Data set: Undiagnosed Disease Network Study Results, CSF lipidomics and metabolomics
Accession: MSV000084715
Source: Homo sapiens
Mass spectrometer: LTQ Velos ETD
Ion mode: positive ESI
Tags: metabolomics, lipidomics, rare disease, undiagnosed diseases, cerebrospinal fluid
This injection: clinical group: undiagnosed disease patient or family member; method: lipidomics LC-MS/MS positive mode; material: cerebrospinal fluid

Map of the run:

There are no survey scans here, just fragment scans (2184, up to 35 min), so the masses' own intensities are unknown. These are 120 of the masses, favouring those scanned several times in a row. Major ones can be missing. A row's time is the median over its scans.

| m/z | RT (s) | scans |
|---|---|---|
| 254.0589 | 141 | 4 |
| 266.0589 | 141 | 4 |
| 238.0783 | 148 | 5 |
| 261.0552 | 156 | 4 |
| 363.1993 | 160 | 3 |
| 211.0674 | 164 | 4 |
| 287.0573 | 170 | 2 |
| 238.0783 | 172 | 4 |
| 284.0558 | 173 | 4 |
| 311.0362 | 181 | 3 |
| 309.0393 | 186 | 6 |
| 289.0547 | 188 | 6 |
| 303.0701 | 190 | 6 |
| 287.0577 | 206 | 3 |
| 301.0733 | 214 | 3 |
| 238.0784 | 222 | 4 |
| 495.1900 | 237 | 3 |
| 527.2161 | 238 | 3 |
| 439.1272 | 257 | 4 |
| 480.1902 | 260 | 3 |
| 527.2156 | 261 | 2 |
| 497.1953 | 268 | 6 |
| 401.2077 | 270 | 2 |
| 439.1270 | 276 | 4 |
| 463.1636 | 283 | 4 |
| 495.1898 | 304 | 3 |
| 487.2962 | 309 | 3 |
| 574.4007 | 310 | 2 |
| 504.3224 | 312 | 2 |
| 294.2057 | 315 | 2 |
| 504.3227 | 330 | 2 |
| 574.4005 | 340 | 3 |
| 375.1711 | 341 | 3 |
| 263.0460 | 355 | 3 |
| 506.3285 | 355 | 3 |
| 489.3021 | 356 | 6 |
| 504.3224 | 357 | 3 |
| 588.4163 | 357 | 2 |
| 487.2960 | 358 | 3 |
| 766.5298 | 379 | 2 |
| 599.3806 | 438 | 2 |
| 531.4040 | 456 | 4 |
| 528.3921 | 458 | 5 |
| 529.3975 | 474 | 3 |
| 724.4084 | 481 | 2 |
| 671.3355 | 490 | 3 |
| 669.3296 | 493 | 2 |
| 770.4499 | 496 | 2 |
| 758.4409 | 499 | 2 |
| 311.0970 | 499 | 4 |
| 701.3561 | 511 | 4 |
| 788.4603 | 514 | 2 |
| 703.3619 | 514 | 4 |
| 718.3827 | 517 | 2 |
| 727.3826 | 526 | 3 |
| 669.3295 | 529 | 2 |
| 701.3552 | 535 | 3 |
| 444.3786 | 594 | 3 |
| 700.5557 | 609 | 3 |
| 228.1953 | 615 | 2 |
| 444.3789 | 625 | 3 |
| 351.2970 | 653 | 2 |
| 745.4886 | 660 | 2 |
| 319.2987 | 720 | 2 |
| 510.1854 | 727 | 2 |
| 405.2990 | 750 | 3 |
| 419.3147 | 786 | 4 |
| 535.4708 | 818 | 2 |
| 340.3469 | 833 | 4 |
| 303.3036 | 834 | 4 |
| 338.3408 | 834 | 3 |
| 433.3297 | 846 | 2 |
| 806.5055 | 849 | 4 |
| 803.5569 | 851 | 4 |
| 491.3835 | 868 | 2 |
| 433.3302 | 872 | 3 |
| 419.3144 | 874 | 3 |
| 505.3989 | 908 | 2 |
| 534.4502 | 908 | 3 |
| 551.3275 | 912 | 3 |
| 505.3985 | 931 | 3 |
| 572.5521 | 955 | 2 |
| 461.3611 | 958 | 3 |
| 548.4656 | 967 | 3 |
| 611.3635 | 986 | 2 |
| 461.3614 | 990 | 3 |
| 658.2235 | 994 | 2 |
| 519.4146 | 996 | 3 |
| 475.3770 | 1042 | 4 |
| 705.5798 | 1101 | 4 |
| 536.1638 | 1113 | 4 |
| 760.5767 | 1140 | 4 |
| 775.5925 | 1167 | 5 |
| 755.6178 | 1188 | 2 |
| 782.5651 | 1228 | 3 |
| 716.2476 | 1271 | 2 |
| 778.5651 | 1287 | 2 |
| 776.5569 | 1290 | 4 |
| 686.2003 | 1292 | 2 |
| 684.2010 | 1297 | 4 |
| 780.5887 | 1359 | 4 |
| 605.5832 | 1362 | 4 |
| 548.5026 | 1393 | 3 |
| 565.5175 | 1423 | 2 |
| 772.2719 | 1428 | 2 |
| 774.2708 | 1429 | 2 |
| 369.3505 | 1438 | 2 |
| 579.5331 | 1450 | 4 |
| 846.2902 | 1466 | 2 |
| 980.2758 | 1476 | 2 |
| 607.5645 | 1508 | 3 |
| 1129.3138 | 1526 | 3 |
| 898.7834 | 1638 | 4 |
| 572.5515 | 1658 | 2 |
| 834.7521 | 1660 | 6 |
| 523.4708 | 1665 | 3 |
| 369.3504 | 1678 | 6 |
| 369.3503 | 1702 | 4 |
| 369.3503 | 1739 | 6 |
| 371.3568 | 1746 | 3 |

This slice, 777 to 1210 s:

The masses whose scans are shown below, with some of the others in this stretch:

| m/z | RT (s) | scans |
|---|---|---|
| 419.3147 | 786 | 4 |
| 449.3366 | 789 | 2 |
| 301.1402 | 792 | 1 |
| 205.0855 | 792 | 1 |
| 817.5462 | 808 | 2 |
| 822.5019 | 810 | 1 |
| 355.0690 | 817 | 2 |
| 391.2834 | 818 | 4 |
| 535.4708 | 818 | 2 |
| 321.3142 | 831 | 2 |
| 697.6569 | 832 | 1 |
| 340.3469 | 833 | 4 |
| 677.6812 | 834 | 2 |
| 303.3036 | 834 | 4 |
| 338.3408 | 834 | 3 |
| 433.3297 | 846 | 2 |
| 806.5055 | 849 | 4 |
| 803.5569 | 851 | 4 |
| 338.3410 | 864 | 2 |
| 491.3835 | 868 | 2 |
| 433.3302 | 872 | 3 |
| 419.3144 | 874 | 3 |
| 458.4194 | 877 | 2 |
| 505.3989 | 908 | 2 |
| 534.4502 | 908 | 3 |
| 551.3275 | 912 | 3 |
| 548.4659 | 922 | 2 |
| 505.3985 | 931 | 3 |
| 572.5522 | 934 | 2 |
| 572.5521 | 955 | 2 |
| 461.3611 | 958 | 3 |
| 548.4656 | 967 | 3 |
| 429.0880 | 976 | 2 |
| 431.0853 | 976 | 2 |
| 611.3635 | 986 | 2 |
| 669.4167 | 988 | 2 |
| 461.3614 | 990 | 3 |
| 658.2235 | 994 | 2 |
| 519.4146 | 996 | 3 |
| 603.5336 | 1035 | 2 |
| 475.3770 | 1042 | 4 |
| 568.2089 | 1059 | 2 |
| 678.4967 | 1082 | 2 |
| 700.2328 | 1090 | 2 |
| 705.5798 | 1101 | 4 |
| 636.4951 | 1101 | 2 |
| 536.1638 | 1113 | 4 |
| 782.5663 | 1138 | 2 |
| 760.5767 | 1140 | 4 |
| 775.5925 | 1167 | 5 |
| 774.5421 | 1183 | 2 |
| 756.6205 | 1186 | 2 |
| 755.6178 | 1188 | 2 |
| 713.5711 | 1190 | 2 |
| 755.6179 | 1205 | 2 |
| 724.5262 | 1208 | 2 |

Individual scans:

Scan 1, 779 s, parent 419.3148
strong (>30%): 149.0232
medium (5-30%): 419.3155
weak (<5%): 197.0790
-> [M+H]+ of C26H42O4; a weak lead is Diisononyl phthalate, CC(C)CCCCCCOC(=O)c1ccccc1C(=O)OCCCCCCC(C)C or something close to it. Estimated probability 0.61. Class: Benzene and substituted derivatives.
Peak formulas, by exact mass:
- 149.0232 = C8H5O3+
- 419.3155 = precursor

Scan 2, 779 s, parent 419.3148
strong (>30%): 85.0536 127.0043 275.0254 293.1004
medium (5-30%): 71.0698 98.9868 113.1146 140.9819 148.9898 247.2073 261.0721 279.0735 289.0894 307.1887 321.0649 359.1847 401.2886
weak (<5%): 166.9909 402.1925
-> Ion formula C26H43O4+; adduct and structure open. This scan alone may not settle the call. Much of the strong signal is not assigned to this ion.

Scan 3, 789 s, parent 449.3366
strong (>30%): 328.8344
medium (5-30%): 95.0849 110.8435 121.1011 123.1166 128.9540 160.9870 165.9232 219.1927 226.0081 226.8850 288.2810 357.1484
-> Ion formula probably C26H45N2O4+. This scan alone may not settle the call.

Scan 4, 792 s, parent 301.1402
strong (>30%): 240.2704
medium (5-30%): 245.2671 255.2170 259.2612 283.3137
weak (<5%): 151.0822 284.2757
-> Ion formula C16H22NaO4+; adduct and structure open. Another ion of the same compound would help confirm this.

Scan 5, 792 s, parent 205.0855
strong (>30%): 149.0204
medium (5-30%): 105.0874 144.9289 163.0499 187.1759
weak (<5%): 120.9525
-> Ion formula probably C12H13O3+. This scan alone may not settle the call. Much of the strong signal is not assigned to this ion.

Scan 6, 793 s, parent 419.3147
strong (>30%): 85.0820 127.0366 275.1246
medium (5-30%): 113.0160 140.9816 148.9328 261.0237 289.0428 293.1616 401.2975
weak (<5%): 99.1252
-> Ion formula C26H43O4+; adduct and structure open. This scan alone may not settle the call. Much of the strong signal is not assigned to this ion.

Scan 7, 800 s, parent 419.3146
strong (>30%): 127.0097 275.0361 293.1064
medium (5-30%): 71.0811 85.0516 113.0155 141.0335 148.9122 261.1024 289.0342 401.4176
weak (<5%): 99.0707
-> Ion formula C26H43O4+; adduct and structure open. This scan alone may not settle the call. Much of the strong signal is not assigned to this ion.

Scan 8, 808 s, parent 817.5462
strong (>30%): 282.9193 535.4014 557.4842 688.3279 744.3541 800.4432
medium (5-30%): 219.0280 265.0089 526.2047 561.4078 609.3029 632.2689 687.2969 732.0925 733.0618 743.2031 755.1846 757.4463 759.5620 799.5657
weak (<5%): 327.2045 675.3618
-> Ion formula probably C48H73N4O7+. Another ion of the same compound would help confirm this. Much of the strong signal is not assigned to this ion.

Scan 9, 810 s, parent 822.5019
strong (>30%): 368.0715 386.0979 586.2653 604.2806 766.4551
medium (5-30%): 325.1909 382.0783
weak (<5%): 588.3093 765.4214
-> Ion C48H69N3NaO7+, likely [M+Na]+ of C48H69N3O7; structure open. This scan alone may not settle the call. Estimated probability 0.83.
Peak formulas, by exact mass:
- 325.1909 = C20H25N2O2+
- 382.0783 = C20H13N3NaO4+
- 386.0979 = C18H16N3O7+
- 588.3093 = C37H43NNaO4+
Possible structures for C48H69N3O7 [M+Na]+ (probability):
- CC(C)(C)c1cc(Cn2c(=O)n(Cc3cc(C(C)(C)C)c(O)c(C(C)(C)C)c3)c(=O)n(Cc3cc(C(C)(C)C)c(O)c(C(C)(C)CO)c3)c2=O)cc(C(C)(C)C)c1O (in silico), p=0.05
- CC(C)(C)c1cc(Cn2c(=O)n(Cc3cc(C(C)(C)C)c(O)c(C(C)(C)C)c3)c(=O)n(C(O)c3cc(C(C)(C)C)c(O)c(C(C)(C)C)c3)c2=O)cc(C(C)(C)C)c1O (in silico), p=0.03
- CC(C)(C)c1cc(Cn2c(=O)n(Cc3cc(C(C)(C)C)c(O)c(C(C)(C)C)c3)c(=O)n(Cc3cc(C(C)(C)C)c(O)c(C(C)(C)C)c3O)c2=O)cc(C(C)(C)C)c1O (in silico), p=0.03
- other, p=0.89

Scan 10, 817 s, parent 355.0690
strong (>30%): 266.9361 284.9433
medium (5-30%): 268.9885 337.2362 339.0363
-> Reads as inorganic or metal-containing ion. This scan alone may not settle the call. Estimated probability 0.78.

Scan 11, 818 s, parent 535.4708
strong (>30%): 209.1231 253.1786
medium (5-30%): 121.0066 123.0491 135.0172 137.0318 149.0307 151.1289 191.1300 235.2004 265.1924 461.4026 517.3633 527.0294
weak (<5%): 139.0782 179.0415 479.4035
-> Ion formula C34H63O4+; adduct and structure open. This scan alone may not settle the call.

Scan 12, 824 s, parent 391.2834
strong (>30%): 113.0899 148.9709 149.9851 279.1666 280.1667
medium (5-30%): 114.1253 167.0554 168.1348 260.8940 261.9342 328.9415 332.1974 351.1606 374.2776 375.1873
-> Ion formula probably C24H39O4+. This scan alone may not settle the call. Much of the strong signal is not assigned to this ion.

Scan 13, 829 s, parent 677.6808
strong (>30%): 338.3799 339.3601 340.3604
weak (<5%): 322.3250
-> Ion formula probably C44H87N2O2+. What was isolated is the M+2 isotope of that ion.

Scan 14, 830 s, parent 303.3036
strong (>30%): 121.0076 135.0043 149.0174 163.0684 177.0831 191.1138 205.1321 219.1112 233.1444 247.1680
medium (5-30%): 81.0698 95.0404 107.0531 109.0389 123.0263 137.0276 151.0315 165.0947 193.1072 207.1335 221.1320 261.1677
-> Ion formula C22H39+; adduct and structure open. This scan alone may not settle the call. Much of the strong signal is not assigned to this ion.

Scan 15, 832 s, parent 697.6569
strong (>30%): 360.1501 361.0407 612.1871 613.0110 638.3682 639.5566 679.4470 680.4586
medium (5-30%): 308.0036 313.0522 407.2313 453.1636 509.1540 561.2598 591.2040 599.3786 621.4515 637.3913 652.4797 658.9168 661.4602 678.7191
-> Ion formula C44H86N2NaO2+; adduct and structure open. Another ion of the same compound would help confirm this. Much of the strong signal is not assigned to this ion.

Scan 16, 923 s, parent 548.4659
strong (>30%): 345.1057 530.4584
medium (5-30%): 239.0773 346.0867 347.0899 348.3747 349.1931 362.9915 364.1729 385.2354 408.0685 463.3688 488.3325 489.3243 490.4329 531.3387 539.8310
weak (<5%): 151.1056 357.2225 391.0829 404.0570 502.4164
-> Ion formula probably C34H62NO4+. Much of the strong signal is not assigned to this ion.

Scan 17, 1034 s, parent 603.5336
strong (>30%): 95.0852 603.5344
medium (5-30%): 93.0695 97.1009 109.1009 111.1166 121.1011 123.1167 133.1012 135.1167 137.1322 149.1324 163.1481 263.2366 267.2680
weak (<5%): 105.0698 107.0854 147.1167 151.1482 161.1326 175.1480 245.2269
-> Ion C39H71O4+, likely [M+H-H2O]+ of C39H72O5; structure open. Estimated probability 0.92. Class: Glycerolipids.
Peak formulas, by exact mass:
- 93.0695 = C7H9+
- 95.0852 = C7H11+
- 97.1009 = C7H13+
- 105.0698 = C8H9+
- 107.0854 = C8H11+
- 109.1009 = C8H13+
- 111.1166 = C8H15+
- 121.1011 = C9H13+
- 123.1167 = C9H15+
- 133.1012 = C10H13+
- 135.1167 = C10H15+
- 137.1322 = C10H17+
- 147.1167 = C11H15+
- 149.1324 = C11H17+
- 151.1482 = C11H19+
- 161.1326 = C12H17+
- 163.1481 = C12H19+
- 175.1480 = C13H19+
- 245.2269 = C18H29+
- 263.2366 = C18H31O+
- 267.2680 = C18H35O+
- 603.5344 = precursor

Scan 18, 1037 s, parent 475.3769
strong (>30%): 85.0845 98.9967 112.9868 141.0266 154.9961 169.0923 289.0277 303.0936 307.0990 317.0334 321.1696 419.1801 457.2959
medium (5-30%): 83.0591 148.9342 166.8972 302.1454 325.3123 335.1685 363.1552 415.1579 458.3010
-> Ion formula probably C30H51O4+. This scan alone may not settle the call. Much of the strong signal is not assigned to this ion.

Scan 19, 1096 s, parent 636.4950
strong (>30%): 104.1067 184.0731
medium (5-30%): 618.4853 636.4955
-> [M+H]+ of LPC 26:0, C34H70NO7P; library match, given at the level the spectrum supports. Belongs to lysophosphatidylcholine.
Peak formulas, by exact mass:
- 104.1067 = C5H14NO+
- 184.0731 = C5H15NO4P+
- 636.4955 = precursor

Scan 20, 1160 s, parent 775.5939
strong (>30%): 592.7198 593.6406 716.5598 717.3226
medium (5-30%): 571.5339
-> Likely the lipid PC 34:2 (C42H80NO8P, [M+NH4]+). Much of the strong signal is not assigned to this ion.

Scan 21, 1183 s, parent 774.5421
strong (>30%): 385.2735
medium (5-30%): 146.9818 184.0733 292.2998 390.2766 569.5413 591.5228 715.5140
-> Ion formula C45H77NO7P+; adduct and structure open. Estimated probability 1.00. Class: Glycerophospholipids.
Peak formulas, by exact mass:
- 184.0733 = C5H15NO4P+
- 292.2998 = C20H38N+
- 385.2735 = C25H37O3+
- 390.2766 = C20H41NO4P+
- 591.5228 = C37H69NO4+•

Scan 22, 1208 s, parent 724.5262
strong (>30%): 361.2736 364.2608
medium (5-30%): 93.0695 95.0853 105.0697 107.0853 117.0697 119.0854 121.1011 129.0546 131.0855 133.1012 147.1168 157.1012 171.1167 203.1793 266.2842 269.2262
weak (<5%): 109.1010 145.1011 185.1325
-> Ion formula C41H75NO7P+; adduct and structure open. Estimated probability 1.00. Class: Glycerophospholipids.
Peak formulas, by exact mass:
- 93.0695 = C7H9+
- 95.0853 = C7H11+
- 105.0697 = C8H9+
- 107.0853 = C8H11+
- 109.1010 = C8H13+
- 117.0697 = C9H9+
- 119.0854 = C9H11+
- 121.1011 = C9H13+
- 129.0546 = C6H9O3+
- 131.0855 = C10H11+
- 133.1012 = C10H13+
- 145.1011 = C11H13+
- 147.1168 = C11H15+
- 157.1012 = C12H13+
- 171.1167 = C13H15+
- 185.1325 = C14H17+
- 203.1793 = C15H23+
- 266.2842 = C18H36N+
- 269.2262 = C20H29+
- 361.2736 = C23H37O3+
- 364.2608 = C18H39NO4P+

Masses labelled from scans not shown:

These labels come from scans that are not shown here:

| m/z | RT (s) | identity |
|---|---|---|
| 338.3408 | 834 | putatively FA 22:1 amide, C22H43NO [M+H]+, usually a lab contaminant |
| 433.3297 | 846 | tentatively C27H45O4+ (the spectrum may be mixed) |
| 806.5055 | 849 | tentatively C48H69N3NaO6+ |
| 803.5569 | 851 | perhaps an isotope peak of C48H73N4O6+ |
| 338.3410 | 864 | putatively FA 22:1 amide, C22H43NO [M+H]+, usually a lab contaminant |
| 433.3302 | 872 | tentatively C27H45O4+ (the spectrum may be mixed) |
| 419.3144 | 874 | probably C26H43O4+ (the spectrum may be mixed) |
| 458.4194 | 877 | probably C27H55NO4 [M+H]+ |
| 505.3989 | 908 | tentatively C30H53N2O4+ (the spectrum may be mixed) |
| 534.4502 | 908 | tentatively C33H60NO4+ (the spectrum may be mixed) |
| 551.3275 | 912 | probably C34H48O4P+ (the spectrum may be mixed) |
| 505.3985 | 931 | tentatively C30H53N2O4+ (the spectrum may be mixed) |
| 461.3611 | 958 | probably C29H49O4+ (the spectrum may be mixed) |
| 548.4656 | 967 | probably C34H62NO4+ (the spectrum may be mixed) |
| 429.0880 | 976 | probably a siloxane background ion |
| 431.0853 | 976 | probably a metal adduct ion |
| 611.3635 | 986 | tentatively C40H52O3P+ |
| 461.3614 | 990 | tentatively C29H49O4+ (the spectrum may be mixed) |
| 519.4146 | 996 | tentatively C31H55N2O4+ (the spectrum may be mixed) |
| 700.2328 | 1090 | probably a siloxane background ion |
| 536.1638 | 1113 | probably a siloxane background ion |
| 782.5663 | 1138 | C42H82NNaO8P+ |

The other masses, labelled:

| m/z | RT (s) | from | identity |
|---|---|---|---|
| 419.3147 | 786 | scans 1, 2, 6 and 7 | tentatively Diisononyl phthalate or an isomer, C26H42O4 [M+H]+, usually a lab contaminant |
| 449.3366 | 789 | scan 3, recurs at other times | tentatively C26H45N2O4+ (perhaps background, or a peak's tail) |
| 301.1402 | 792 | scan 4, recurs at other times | probably C16H22NaO4+ (perhaps background, or a peak's tail) |
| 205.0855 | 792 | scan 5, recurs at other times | tentatively C12H13O3+ (the spectrum may be mixed) (perhaps background, or a peak's tail) |
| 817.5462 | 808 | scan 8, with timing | probably [M+NH4]+ of the molecule that gives 822.5019 (C48H69N3O7) |
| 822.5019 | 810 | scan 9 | probably C48H69N3O7 [M+Na]+ |
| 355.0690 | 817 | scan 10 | probably an inorganic or metal-containing ion |
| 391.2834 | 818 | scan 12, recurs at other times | tentatively C24H39O4+ (the spectrum may be mixed) (perhaps background, or a peak's tail) |
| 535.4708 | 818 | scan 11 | probably C34H63O4+ |
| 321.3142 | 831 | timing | probably [M+H-NH3]+ of the molecule that gives 338.3408 (putatively FA 22:1 amide), usually a lab contaminant |
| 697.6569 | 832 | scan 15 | probably C44H86N2NaO2+ (the spectrum may be mixed) |
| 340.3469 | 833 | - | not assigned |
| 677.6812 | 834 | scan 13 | perhaps an isotope peak of C44H87N2O2+ |
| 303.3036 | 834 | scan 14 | probably C22H39+ (the spectrum may be mixed) |
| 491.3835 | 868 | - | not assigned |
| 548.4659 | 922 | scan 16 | tentatively C34H62NO4+ (the spectrum may be mixed) |
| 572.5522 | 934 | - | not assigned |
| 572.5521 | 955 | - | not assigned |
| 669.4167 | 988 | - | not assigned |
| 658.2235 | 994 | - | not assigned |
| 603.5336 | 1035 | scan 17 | probably C39H72O5 [M+H-H2O]+ |
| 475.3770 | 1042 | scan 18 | tentatively C30H51O4+ (the spectrum may be mixed) |
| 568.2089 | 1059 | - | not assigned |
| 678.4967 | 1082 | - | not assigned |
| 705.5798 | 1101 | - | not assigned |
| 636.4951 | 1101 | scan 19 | putatively LPC 26:0, C34H70NO7P [M+H]+ |
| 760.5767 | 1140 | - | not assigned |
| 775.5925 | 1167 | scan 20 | likely PC 34:2, C42H80NO8P [M+NH4]+ (the spectrum may be mixed) |
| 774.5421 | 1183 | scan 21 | C45H77NO7P+ |
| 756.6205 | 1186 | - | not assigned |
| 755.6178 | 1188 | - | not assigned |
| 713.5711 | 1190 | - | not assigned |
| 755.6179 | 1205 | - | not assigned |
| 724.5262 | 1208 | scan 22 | C41H75NO7P+ |

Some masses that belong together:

- At 810 s, 2 masses probably come from one molecule, C48H69N3O7: 822.5019 [M+Na]+ and 817.5462 [M+NH4]+.
- At 834 s, 2 masses probably come from one molecule, putatively FA 22:1 amide (C22H43NO), usually a lab contaminant: 338.3408 [M+H]+ and 321.3142 [M+H-NH3]+.